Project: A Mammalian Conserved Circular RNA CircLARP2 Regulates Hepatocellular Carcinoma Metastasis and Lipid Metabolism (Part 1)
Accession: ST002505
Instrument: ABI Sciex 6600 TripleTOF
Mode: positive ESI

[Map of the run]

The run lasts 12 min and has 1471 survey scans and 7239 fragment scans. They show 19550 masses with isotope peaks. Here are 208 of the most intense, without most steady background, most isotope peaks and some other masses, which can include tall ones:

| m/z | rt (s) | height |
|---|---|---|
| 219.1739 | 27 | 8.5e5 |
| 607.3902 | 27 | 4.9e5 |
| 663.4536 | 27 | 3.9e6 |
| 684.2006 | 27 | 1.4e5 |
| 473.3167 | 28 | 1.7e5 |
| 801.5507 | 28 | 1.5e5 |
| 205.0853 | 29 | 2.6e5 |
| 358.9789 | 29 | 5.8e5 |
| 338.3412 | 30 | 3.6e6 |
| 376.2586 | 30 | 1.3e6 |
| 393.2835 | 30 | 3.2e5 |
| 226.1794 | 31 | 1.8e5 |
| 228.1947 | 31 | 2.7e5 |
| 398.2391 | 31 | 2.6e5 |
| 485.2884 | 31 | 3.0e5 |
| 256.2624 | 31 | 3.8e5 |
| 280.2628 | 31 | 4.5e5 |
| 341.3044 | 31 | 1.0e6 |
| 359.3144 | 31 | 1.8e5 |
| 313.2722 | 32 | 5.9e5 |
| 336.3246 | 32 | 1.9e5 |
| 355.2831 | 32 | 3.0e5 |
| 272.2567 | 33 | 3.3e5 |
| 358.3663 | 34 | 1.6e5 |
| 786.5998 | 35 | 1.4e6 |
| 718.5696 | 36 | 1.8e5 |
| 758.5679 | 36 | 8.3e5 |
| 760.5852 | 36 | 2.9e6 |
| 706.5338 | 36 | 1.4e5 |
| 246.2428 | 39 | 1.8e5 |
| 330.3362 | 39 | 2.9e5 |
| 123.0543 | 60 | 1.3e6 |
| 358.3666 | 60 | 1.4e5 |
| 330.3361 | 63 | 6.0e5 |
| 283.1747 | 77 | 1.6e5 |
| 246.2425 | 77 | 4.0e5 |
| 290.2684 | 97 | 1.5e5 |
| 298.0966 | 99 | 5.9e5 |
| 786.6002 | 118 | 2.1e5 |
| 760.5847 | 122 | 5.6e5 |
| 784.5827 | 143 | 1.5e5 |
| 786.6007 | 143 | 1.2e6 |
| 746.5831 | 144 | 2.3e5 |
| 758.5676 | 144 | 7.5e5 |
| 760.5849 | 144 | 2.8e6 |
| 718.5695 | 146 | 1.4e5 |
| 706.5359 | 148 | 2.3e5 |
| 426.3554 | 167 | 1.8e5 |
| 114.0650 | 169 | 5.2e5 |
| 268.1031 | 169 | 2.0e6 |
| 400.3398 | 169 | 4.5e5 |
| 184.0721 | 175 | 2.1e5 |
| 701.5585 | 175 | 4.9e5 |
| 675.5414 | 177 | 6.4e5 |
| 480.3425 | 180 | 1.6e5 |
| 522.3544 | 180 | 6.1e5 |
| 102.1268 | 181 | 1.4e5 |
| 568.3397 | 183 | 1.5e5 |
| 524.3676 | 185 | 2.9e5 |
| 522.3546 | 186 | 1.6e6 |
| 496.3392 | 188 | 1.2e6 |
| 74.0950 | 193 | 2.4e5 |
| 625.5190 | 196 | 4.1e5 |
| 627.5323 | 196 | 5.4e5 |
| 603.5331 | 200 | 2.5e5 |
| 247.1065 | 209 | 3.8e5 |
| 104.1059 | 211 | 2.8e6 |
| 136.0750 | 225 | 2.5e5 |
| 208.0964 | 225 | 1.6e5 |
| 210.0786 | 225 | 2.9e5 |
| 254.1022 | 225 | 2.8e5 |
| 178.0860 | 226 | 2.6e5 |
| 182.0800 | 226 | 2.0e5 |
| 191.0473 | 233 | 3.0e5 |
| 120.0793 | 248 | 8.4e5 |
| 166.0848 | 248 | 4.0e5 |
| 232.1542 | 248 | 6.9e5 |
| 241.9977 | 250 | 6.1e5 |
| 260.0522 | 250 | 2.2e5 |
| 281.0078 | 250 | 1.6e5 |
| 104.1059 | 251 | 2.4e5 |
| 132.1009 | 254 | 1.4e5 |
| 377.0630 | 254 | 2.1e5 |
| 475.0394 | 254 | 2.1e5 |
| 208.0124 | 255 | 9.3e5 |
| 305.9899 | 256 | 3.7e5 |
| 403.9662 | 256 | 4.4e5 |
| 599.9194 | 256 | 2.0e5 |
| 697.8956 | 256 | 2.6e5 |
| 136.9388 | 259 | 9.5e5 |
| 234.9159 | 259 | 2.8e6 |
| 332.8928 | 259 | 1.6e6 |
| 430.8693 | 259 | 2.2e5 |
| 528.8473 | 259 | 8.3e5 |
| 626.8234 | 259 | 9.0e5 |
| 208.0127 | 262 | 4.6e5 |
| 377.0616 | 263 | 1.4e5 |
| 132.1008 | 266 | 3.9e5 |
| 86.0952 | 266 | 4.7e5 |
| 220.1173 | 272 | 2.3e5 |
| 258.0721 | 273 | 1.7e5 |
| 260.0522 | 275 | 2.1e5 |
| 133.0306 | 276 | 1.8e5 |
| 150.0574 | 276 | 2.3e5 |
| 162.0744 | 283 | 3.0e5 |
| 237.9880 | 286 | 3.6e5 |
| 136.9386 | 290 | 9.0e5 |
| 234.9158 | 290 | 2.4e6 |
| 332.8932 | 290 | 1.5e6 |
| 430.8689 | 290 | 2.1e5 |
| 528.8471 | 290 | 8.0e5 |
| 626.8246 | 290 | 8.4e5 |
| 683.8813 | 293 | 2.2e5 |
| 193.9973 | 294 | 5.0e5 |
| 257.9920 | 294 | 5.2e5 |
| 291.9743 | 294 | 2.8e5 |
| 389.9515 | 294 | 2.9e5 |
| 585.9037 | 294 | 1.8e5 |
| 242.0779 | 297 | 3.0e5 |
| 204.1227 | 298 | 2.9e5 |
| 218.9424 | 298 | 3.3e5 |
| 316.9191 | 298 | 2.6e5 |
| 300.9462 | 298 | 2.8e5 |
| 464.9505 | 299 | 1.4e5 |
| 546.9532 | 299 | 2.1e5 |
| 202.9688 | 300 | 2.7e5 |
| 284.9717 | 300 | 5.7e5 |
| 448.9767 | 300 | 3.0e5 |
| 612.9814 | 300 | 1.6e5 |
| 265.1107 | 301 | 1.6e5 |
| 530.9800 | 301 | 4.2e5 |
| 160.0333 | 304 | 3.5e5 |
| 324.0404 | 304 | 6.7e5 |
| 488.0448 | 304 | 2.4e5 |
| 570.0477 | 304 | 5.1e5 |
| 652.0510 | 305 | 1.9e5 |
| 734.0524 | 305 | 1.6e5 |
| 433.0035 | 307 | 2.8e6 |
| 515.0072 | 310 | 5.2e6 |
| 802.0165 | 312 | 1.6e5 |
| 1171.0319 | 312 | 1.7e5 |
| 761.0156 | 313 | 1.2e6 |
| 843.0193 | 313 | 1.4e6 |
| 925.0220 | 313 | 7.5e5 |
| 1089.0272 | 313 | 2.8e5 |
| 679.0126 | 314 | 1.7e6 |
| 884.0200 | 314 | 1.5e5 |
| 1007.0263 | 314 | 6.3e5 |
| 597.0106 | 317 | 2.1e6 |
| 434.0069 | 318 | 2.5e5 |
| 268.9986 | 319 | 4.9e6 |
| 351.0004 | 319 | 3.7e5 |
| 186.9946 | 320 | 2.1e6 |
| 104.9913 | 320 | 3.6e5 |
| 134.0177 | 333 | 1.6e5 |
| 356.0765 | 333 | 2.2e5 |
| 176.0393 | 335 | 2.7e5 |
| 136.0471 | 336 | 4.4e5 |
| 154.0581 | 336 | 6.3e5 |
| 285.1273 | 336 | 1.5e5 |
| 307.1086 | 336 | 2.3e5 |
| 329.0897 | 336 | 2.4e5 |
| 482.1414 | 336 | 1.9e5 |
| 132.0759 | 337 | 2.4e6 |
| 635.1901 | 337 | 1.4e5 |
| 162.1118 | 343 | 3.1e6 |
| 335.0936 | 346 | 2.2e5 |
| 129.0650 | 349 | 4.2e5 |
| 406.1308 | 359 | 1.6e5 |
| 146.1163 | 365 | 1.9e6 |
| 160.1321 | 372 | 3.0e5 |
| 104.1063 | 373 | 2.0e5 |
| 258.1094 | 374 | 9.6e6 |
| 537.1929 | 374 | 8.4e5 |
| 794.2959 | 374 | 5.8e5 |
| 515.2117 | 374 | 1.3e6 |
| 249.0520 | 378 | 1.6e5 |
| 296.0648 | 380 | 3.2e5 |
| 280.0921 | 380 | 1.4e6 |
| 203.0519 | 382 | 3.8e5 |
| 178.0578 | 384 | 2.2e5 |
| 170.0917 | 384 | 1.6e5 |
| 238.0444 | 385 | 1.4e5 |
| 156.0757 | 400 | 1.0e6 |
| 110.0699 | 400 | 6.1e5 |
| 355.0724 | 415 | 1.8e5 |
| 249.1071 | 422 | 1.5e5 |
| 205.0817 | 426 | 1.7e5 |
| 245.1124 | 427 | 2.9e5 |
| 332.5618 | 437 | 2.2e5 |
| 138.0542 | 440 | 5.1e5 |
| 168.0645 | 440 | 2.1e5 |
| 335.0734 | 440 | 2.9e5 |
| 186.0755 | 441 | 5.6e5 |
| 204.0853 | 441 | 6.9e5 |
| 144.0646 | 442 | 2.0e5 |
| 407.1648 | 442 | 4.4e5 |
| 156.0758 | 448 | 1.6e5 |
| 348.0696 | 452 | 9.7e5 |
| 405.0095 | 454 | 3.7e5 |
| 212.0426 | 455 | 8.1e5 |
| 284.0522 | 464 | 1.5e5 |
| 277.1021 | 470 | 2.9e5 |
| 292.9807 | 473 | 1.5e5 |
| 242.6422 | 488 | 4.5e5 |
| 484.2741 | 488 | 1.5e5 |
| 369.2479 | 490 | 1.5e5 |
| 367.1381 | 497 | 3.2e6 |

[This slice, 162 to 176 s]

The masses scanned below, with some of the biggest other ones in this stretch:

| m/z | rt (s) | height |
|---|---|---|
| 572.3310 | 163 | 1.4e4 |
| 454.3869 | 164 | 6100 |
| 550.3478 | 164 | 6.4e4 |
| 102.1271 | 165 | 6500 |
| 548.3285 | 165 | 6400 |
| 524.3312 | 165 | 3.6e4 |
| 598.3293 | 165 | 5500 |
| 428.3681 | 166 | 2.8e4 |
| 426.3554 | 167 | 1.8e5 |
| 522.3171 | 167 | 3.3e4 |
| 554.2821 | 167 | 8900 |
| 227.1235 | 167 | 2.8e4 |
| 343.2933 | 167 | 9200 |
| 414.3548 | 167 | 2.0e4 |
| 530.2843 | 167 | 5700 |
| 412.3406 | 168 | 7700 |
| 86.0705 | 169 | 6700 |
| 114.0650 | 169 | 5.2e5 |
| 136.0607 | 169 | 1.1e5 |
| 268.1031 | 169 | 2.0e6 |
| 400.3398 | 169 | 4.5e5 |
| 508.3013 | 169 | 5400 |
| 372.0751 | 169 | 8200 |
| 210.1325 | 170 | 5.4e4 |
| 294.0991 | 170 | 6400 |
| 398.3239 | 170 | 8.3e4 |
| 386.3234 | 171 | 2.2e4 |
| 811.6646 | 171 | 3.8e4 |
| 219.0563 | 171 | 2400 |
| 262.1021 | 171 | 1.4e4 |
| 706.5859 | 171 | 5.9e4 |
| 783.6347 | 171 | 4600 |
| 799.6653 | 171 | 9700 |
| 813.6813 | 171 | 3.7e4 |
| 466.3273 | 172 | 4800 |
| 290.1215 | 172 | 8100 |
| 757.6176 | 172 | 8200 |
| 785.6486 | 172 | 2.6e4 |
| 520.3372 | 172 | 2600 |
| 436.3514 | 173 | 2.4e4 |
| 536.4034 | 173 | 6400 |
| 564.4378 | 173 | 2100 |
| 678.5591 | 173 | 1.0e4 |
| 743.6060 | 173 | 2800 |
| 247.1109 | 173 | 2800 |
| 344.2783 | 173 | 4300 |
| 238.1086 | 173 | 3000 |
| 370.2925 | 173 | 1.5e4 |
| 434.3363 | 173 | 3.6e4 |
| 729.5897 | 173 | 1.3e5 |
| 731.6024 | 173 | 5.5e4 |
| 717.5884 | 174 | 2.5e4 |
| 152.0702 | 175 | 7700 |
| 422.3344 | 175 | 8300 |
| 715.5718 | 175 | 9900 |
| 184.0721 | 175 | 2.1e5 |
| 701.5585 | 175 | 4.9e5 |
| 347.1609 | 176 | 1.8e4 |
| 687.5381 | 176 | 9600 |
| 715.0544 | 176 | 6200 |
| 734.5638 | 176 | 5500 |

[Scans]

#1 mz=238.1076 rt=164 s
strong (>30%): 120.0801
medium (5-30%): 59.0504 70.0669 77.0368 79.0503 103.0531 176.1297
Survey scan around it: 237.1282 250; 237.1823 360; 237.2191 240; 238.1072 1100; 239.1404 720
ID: Ion C12H16NO4+, likely [M+H]+ of C12H15NO4; structure open. (p = 0.98). Likely class: Carboxylic acids and derivatives.
Fragment ions: m/z 120.0801 C8H10N+ loss of C4H6O4 | m/z 103.0531 C8H7+ loss of C4H9NO4 | m/z 59.0504 C3H7O+ loss of C9H9NO3

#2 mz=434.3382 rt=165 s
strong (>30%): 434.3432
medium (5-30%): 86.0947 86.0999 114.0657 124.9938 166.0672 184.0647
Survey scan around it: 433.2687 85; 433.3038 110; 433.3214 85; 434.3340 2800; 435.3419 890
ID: Ion formula probably C23H49NO4P+.

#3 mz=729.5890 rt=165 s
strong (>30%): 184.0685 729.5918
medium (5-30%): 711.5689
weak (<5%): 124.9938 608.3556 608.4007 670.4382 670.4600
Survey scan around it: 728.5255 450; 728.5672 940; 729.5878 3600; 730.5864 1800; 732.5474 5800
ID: Ion formula probably C41H82N2O6P+. This scan alone may not settle the call.

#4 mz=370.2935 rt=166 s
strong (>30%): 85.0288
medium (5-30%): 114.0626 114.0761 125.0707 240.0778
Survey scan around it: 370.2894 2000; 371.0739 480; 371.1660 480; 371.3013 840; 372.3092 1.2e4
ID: Ion formula probably C21H40NO4+. (p = 0.50).
Fragment ions: m/z 85.0288 C4H5O2+

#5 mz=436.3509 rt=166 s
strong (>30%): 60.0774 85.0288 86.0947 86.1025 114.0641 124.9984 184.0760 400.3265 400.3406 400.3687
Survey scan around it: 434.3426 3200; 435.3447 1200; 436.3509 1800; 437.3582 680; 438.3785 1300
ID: Ion formula probably C23H51NO4P+. This scan alone may not settle the call.

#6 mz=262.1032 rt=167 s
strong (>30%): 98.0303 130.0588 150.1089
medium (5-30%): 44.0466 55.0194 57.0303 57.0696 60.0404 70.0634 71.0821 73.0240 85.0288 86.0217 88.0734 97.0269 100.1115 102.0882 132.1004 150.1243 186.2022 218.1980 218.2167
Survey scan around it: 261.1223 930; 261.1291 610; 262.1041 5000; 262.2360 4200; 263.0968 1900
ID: Composition C9H16N3O6+; not identified further. This scan alone may not settle the call.

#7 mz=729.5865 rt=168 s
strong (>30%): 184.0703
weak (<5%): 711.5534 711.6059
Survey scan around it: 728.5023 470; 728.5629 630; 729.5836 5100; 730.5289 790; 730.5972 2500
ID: Ion formula probably C41H82N2O6P+. This scan alone may not settle the call.

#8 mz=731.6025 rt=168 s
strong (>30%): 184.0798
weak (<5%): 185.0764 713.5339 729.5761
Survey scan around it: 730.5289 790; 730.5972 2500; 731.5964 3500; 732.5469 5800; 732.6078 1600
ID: Ion formula probably C41H82N2O6P+. The selected precursor is its M+2 isotope peak.

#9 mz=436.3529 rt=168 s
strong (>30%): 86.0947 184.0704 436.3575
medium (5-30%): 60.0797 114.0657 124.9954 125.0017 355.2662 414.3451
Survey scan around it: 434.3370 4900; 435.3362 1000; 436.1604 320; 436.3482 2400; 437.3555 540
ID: Ion formula probably C23H51NO4P+. This scan alone may not settle the call.

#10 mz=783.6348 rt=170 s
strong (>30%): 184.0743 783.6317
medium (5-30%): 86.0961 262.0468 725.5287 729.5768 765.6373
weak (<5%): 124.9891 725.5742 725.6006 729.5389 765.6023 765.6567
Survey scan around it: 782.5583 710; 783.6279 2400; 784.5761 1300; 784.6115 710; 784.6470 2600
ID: Lipid: SM 40:3;O2 (C45H87N2O6P, [M+H]+).
Fragment ions: m/z 783.6317 C45H88N2O6P+ precursor | m/z 262.0468 C9H13NO6P+ | m/z 86.0961 C5H12N+

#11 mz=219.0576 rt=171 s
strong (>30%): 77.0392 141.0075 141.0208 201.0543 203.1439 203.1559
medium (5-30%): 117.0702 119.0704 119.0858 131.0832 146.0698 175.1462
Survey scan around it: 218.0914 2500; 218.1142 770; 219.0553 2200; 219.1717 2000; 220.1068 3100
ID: Small ions: 119.0858 C9H11+, 117.0702 C9H9+, 77.0392 C6H5+. No formula scored well. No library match. The spectrum may be mixed.

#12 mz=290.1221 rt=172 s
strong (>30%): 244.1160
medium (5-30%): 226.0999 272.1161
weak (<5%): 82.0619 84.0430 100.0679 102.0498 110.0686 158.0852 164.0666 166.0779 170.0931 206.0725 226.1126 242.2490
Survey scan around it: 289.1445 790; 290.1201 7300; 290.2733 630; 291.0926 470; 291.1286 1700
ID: Ion formula probably C12H20NO7+. This scan alone may not settle the call. (p = 0.69).
Fragment ions: m/z 244.1160 C11H18NO5+ loss of CH2O2 | m/z 84.0430 C4H6NO+

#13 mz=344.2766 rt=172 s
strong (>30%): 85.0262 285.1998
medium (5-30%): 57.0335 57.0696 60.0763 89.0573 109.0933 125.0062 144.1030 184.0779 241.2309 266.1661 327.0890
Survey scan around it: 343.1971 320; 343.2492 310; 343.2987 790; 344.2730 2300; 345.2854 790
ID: Ion formula probably C19H38NO4+. Much of the strong signal is not assigned to this ion.

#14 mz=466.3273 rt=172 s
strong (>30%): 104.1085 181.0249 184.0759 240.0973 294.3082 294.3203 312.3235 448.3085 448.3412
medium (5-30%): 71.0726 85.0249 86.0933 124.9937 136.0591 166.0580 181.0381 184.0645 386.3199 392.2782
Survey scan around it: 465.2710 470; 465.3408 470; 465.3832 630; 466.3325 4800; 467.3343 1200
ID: Ion formula probably C23H49NO6P+.

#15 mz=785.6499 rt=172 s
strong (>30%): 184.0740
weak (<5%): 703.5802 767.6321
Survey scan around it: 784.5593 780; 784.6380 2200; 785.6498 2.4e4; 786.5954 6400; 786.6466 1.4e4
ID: Fragments are those of a sphingomyelin. Mass fits SM 40:2;O2, C45H89N2O6P, as [M+H]+.

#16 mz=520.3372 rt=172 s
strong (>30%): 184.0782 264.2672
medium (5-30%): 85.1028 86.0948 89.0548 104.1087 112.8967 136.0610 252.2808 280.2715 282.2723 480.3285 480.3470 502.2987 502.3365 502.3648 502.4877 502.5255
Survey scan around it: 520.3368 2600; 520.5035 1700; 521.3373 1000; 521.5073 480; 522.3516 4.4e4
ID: Ion C26H51NO7P+, likely [M+H]+ of C26H50NO7P; structure open. The spectrum may be mixed.

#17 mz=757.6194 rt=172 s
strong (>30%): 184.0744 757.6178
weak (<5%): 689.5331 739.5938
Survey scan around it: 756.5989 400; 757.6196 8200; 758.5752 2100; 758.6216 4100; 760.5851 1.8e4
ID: sphingomyelin; SM 38:2;O2; C43H85N2O6P; [M+H]+.

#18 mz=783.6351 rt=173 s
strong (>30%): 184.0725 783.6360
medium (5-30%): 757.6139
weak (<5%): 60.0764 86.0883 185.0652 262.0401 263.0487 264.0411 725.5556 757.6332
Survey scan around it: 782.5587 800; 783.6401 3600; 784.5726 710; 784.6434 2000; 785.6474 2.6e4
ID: [M+H]+ of SM 40:3;O2, C45H87N2O6P (rule-based lipid annotation). Only the total of carbons and double bonds is known.
Fragment ions: m/z 783.6360 C45H88N2O6P+ precursor | m/z 184.0725 C5H15NO4P+

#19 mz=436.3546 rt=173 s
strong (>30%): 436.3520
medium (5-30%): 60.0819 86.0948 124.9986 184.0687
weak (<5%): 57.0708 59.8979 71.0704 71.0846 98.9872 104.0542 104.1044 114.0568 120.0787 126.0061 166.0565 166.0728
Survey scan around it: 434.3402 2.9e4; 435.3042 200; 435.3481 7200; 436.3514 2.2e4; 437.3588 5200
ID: Ion formula probably C23H51NO4P+. This scan alone may not settle the call.

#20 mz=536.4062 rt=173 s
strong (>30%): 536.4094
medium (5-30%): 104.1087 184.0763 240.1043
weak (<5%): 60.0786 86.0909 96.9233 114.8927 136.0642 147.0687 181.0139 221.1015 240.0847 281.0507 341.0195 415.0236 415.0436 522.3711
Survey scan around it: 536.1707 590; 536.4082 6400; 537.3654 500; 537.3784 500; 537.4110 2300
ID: Ion formula probably C28H59NO6P+.

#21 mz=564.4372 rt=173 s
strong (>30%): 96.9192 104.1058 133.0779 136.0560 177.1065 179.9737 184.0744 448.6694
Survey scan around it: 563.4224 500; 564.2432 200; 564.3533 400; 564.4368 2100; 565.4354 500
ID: Ion formula probably C30H63NO6P+. This scan alone may not settle the call.

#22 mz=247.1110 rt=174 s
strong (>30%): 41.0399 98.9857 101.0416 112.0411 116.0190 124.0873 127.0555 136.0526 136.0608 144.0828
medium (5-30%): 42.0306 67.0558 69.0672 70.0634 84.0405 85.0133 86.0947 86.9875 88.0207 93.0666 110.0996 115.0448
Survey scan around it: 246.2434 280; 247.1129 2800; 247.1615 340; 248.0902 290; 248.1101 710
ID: Ion formula probably C10H19N2O3S+. The call may need more than this one scan.

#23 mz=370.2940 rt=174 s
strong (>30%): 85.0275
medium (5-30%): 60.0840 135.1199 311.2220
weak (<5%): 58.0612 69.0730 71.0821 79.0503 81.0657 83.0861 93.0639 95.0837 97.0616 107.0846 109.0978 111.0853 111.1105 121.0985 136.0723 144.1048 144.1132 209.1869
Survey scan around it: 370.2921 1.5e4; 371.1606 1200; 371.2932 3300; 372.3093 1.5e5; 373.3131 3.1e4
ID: Ion formula probably C21H40NO4+. This scan alone may not settle the call. (p = 0.78).
Fragment ions: m/z 311.2220 C18H31O4+ loss of C3H9N | m/z 107.0846 C8H11+ | m/z 85.0275 C4H5O2+

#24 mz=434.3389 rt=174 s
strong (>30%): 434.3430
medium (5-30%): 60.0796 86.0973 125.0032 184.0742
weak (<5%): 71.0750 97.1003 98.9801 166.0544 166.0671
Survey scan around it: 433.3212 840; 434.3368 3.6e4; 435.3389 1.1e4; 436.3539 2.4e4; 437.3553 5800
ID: Ion C23H49NO4P+, likely [M+H]+ of C23H48NO4P; structure open. (p = 0.82).
Fragment ions: m/z 434.3430 C23H49NO4P+ precursor | m/z 86.0973 C5H12N+ | m/z 60.0796 C3H10N+

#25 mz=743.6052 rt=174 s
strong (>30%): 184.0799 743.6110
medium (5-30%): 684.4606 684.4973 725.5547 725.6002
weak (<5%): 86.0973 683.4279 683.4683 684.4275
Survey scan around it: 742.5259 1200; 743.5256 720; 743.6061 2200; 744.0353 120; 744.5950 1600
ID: Ion formula probably C42H84N2O6P+. This scan alone may not settle the call.

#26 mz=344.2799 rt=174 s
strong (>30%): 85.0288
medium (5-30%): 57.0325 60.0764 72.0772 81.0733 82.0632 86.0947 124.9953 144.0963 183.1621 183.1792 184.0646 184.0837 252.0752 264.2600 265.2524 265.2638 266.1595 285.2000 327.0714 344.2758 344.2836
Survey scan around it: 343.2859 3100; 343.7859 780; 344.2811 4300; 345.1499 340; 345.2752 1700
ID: Composition C19H38NO4+; not identified further. (p = 0.96). Likely class: Fatty Acyls.
Fragment ions: m/z 344.2758 C19H38NO4+ precursor | m/z 265.2524 C18H33O+ loss of CH5NO3 | m/z 85.0288 C4H5O2+ | m/z 57.0325 C3H5O+

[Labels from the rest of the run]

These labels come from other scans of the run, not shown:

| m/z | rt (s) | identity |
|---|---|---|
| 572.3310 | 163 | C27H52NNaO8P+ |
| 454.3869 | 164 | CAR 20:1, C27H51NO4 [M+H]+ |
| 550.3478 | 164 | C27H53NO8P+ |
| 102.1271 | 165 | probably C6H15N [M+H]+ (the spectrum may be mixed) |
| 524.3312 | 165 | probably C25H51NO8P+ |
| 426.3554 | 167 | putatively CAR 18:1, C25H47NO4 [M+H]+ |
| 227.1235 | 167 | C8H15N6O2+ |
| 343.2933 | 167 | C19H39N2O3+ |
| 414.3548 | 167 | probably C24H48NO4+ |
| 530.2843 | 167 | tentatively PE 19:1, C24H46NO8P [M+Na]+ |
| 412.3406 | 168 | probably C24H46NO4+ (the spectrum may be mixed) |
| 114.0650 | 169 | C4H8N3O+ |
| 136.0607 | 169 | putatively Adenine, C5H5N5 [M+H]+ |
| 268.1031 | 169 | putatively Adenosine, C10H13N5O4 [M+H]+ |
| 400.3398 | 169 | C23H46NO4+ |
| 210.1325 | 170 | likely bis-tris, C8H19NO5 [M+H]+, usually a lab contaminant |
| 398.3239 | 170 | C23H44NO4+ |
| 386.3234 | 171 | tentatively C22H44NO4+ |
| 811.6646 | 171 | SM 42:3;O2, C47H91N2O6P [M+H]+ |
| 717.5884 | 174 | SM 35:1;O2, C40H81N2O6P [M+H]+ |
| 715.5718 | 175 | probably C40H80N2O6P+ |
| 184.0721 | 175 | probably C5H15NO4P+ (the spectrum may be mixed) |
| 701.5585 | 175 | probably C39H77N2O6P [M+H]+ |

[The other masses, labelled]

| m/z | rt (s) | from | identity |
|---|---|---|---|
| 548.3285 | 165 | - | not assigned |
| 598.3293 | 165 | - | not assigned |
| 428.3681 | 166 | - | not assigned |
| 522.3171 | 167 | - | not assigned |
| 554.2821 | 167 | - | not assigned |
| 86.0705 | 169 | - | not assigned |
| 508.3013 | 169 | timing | probably [M+H]+ of the molecule that gives 530.2843 (tentatively PE 19:1) |
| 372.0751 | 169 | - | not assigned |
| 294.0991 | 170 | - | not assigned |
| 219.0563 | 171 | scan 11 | not assigned |
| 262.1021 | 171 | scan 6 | probably C9H16N3O6+ |
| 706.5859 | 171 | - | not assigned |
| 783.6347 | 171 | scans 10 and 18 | SM 40:3;O2, C45H87N2O6P [M+H]+ |
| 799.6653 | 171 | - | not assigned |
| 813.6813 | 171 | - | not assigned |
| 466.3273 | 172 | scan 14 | tentatively C23H49NO6P+ |
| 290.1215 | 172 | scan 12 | tentatively C12H20NO7+ |
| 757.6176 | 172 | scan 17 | SM 38:2;O2, C43H85N2O6P [M+H]+ |
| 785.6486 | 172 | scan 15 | SM 40:2;O2, C45H89N2O6P [M+H]+ |
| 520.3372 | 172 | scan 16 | probably C26H50NO7P [M+H]+ (the spectrum may be mixed) |
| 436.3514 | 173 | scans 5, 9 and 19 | tentatively C23H51NO4P+ |
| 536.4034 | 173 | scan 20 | tentatively C28H59NO6P+ |
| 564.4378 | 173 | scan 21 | tentatively C30H63NO6P+ |
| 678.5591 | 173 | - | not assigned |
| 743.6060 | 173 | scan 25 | tentatively C42H84N2O6P+ |
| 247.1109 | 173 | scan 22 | tentatively C10H19N2O3S+ |
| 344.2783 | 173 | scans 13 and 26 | tentatively C19H38NO4+ (the spectrum may be mixed) |
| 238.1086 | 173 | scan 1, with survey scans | probably an isotope peak of 236.1122, and not the ion that its scan alone suggests |
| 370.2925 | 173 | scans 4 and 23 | tentatively C21H40NO4+ |
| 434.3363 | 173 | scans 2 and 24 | probably C23H48NO4P [M+H]+ |
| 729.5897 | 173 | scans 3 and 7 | tentatively C41H82N2O6P+ |
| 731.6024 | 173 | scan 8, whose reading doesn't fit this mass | not assigned |
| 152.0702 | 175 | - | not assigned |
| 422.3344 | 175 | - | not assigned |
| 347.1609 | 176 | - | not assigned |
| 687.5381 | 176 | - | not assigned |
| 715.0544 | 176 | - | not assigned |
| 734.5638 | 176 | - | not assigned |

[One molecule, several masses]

- At 167 s, 2 masses probably come from one molecule, tentatively PE 19:1 (C24H46NO8P): 530.2843 [M+Na]+ and 508.3013 [M+H]+.